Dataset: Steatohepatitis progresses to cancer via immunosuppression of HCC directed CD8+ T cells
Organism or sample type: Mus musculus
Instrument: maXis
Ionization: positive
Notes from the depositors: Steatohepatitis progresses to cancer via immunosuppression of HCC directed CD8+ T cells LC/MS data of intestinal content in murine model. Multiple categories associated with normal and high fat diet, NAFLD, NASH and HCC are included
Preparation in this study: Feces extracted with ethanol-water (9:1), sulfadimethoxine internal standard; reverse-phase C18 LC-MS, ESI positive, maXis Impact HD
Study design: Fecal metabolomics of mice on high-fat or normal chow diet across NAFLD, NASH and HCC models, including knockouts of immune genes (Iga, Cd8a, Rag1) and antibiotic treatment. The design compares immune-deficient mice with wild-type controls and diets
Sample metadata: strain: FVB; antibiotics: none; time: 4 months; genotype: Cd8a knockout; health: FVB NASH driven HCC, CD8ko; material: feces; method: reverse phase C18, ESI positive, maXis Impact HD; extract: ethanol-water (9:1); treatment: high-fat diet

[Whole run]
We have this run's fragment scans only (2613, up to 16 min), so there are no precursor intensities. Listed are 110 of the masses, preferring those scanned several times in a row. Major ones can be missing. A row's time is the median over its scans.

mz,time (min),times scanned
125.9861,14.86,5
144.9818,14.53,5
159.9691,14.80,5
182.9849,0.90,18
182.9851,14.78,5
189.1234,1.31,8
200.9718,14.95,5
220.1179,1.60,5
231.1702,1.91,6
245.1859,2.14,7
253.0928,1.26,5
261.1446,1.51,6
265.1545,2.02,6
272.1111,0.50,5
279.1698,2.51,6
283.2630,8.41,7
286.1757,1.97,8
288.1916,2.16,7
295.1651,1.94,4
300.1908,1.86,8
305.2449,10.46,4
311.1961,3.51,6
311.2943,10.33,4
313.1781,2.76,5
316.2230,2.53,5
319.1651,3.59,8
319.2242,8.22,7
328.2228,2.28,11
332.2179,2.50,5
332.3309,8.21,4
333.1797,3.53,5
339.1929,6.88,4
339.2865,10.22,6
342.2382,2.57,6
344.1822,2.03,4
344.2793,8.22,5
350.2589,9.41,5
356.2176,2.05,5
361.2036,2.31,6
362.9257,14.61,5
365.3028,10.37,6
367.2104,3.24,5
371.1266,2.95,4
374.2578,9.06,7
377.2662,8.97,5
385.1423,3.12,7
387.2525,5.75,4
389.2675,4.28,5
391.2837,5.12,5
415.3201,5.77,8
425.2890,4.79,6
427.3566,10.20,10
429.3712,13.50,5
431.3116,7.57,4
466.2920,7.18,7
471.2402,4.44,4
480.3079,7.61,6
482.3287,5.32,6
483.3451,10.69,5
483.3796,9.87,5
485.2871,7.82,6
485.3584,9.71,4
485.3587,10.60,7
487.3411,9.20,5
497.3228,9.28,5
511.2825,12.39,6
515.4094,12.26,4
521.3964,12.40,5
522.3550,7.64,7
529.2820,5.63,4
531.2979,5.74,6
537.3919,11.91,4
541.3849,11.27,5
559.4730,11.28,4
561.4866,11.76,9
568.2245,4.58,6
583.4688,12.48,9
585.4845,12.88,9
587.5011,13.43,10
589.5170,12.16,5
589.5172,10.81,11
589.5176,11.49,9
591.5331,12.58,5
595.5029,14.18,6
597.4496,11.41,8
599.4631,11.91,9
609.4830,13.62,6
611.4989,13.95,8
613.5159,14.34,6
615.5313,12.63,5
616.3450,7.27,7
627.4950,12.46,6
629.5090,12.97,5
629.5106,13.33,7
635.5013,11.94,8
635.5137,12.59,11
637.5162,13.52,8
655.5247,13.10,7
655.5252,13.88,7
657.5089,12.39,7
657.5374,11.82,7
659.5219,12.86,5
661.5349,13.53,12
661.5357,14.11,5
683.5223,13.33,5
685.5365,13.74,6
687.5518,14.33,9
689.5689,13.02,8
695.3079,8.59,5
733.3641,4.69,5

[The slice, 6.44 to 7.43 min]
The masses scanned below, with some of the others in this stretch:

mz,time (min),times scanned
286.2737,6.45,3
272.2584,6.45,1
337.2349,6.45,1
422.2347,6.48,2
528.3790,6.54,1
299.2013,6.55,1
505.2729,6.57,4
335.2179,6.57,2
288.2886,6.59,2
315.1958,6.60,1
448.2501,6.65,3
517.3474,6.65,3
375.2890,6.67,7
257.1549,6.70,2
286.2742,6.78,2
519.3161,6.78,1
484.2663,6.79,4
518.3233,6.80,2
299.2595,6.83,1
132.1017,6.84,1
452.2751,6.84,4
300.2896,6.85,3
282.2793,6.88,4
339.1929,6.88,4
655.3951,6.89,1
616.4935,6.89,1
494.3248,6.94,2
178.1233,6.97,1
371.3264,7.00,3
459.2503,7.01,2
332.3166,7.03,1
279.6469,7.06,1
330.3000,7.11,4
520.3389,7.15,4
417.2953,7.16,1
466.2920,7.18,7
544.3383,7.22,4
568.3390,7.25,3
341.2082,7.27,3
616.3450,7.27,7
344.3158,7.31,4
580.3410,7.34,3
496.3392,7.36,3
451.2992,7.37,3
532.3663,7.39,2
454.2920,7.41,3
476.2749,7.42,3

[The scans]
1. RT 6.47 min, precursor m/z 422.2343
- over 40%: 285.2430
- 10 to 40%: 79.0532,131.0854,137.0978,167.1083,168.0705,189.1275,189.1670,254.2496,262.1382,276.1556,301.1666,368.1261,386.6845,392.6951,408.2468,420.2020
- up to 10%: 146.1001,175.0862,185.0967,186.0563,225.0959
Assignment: [M+H-H2O]+ of C23H37NO5S; a weak lead is LTE4, CCCCCC=CCC=CC=CC=CC(SCC(N)C(=O)O)C(O)CCCC(=O)O or something close to it. This scan alone may not settle the call. Confidence 0.54.
Peak assignments:
301.1666 C18H23NO3+•
285.2430 C17H33O3+
262.1382 C16H22OS+•
189.1670 C11H25S+
189.1275 C13H17O+
185.0967 C13H13O+
146.1001 C7H16NS+
131.0854 C10H11+
79.0532 C6H7+

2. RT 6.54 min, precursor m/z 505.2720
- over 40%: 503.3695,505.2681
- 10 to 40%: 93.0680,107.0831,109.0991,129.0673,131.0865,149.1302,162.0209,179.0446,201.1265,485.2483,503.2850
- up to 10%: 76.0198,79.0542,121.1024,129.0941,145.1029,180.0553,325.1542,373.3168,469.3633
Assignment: By mass alone: 79.0542 C6H7+. No confident formula. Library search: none.

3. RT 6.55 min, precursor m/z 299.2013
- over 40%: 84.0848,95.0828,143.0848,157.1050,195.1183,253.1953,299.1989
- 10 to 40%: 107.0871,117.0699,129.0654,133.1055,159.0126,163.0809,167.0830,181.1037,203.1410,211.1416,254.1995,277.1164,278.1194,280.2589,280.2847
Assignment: Ion formula probably C20H27O2+. This scan alone may not settle the call. Some main peaks are unassigned, so the spectrum may be mixed.

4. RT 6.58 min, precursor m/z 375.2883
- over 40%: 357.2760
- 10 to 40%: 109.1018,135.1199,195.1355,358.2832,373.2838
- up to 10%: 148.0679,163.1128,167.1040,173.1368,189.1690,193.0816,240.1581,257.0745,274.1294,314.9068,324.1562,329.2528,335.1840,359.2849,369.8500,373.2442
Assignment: Composition C24H39O3+; not identified further. This scan alone may not settle the call.

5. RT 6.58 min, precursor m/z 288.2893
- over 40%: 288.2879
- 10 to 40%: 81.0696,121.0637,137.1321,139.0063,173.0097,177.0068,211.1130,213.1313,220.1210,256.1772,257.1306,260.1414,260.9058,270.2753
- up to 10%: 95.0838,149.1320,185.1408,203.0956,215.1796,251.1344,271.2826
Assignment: Ion formula probably C17H38NO2+.

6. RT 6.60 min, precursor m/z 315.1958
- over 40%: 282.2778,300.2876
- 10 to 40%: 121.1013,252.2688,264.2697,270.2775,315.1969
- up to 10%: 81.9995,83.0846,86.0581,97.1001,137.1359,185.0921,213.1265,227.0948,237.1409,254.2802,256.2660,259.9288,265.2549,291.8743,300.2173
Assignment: Ion formula probably C20H27O3+. This scan alone may not settle the call. Some main peaks are unassigned, so the spectrum may be mixed.

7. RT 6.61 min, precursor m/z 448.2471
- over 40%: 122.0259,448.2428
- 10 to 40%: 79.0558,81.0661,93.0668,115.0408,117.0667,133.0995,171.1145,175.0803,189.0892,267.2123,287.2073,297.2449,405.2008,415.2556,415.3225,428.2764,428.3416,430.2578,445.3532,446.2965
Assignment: No confident formula. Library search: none.

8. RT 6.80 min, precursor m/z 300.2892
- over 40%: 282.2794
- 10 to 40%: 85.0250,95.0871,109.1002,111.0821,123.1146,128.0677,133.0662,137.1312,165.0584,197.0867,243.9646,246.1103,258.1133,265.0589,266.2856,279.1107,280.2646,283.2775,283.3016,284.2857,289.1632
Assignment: Composition C18H38NO2+; not identified further. Some main peaks are unassigned, so the spectrum may be mixed.

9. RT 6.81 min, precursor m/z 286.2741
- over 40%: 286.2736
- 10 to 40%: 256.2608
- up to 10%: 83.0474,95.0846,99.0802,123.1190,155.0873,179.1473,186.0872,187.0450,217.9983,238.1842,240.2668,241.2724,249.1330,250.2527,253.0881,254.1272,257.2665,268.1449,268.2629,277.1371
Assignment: Likely formula C17H35NO2 ([M+H]+, ion C17H36NO2+).

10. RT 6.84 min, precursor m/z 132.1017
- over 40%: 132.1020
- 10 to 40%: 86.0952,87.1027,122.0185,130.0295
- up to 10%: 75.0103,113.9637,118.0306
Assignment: Composition C6H14NO2+; not identified further. This scan alone may not settle the call.

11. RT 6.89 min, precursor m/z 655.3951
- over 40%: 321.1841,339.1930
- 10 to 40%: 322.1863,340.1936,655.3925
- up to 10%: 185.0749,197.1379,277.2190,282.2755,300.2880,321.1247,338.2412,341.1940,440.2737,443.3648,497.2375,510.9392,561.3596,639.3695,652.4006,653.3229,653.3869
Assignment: Ion formula probably C40H56NaO6+. Confidence 0.58.
Peak assignments:
655.3925 precursor
339.1930 C20H28NaO3+
321.1841 C22H25O2+

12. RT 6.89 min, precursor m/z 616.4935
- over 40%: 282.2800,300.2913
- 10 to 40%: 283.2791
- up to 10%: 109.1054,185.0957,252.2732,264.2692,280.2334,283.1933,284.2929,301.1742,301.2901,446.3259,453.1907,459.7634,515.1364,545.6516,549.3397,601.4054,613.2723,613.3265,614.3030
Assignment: Likely formula C38H65NO5 ([M+H]+, ion C38H66NO5+). Confidence 0.82.
Peak assignments:
446.3259 C27H44NO4+
282.2800 C18H36NO+
264.2692 C18H34N+

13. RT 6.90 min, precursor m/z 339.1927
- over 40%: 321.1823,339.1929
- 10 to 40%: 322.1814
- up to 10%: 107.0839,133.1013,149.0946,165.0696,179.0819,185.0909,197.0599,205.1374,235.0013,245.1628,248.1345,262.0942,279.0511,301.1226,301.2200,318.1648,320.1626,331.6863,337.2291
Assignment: Ion formula probably C20H28NaO3+. Confidence 0.69.
Peak assignments:
339.1929 precursor
321.1823 C20H26NaO2+
165.0696 C13H9+
149.0946 C8H14NaO+
133.1013 C10H13+

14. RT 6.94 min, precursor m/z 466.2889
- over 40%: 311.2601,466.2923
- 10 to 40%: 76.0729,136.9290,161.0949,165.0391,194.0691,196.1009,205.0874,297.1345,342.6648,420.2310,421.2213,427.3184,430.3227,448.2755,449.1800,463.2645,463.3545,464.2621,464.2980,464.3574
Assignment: No confident formula. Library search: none.

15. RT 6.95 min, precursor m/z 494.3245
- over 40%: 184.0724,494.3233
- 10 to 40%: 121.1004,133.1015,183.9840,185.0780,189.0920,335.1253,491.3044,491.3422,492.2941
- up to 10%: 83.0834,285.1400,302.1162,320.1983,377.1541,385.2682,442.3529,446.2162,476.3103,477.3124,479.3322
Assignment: Ion formula probably C24H49NO7P+.

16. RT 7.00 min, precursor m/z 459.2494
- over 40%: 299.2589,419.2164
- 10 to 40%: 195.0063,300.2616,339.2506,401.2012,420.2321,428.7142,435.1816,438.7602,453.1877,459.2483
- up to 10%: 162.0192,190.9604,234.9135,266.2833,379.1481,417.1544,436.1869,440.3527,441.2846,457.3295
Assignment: Ion formula probably C23H40O7P+. May be an in-source fragment.

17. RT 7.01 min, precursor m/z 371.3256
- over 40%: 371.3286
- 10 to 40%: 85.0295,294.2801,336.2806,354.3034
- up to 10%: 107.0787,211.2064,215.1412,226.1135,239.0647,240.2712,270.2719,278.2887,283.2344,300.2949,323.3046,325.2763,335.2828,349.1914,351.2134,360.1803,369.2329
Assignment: Ion formula probably C21H43N2O3+. This scan alone may not settle the call.

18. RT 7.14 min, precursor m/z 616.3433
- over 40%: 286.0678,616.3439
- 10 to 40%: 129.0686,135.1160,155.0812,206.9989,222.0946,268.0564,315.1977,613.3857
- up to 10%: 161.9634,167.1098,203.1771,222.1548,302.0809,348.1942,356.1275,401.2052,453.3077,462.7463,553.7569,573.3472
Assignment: Ion formula probably C27H55NO12P+. This scan alone may not settle the call.

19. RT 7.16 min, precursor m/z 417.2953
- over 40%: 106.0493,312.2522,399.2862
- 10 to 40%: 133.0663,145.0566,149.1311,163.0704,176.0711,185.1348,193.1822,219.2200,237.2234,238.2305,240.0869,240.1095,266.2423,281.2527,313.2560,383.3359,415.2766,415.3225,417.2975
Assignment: Ion formula probably C21H41N2O6+.

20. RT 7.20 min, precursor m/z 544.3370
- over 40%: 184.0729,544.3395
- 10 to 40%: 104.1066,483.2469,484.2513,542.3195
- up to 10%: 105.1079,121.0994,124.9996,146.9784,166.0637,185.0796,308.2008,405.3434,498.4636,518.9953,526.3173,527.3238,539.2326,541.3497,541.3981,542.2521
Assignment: Likely formula C28H50NO7P ([M+H]+, ion C28H51NO7P+). Confidence 0.80. Likely class: Glycerophospholipids. This scan alone may not settle the call.
Peak assignments:
544.3395 precursor
184.0729 C5H15NO4P+
166.0637 C5H13NO3P+
124.9996 C2H6O4P+
104.1066 C5H14NO+

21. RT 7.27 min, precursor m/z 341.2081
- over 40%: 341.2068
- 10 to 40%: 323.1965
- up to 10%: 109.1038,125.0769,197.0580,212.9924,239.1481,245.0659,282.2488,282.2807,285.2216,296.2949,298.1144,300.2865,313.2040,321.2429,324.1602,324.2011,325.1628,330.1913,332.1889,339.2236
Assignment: Ion formula probably C20H30NaO3+.

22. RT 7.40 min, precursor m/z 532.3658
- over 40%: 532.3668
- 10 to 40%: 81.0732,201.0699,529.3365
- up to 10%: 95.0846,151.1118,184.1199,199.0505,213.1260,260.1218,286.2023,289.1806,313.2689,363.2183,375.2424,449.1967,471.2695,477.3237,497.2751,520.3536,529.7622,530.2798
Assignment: By mass alone: 151.1118 C10H15O+. No confident formula. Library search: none.

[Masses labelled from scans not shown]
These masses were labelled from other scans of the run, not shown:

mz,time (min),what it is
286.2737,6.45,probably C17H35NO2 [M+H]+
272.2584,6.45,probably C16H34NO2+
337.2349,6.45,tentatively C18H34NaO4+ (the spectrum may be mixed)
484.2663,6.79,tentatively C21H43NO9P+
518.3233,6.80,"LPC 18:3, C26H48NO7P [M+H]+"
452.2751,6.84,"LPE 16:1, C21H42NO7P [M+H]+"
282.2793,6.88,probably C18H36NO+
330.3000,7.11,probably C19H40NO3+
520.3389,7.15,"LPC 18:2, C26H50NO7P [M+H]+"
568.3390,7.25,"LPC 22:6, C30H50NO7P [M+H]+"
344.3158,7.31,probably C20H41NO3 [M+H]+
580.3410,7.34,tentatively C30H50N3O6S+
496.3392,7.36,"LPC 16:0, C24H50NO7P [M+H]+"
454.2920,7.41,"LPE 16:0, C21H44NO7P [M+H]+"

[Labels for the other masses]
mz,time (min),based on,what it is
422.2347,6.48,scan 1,"tentatively LTE4 or an isomer, C23H37NO5S [M+H-H2O]+"
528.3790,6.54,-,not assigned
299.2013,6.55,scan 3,tentatively C20H27O2+ (the spectrum may be mixed)
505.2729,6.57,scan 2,not assigned
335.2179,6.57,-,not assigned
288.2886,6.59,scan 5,tentatively C17H38NO2+
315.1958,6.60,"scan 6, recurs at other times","tentatively C20H27O3+ (the spectrum may be mixed) (perhaps background, or a peak's tail)"
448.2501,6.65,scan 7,not assigned
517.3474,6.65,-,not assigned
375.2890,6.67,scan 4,probably C24H39O3+
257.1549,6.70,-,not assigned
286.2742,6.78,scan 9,probably C17H35NO2 [M+H]+
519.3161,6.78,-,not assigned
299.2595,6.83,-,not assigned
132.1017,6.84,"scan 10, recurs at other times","probably C6H14NO2+ (perhaps background, or a peak's tail)"
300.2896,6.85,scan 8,probably C18H38NO2+ (the spectrum may be mixed)
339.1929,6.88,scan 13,tentatively C20H28NaO3+
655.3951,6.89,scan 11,tentatively C40H56NaO6+
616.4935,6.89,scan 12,probably C38H65NO5 [M+H]+
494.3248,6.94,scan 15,tentatively C24H49NO7P+
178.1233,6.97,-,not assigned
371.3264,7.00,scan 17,tentatively C21H43N2O3+
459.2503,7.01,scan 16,tentatively C23H40O7P+
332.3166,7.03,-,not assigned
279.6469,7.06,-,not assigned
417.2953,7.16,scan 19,tentatively C21H41N2O6+
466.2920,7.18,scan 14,not assigned
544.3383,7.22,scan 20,probably C28H50NO7P [M+H]+
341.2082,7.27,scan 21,tentatively C20H30NaO3+
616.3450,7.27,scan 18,tentatively C27H55NO12P+
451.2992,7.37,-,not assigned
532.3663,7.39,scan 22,not assigned
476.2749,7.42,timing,probably [M+Na]+ of the molecule that gives 454.2920 (LPE 16:0)

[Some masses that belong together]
- At 7.41 min, 2 masses probably come from one molecule, LPE 16:0 (C21H44NO7P): 454.2920 [M+H]+ and 476.2749 [M+Na]+.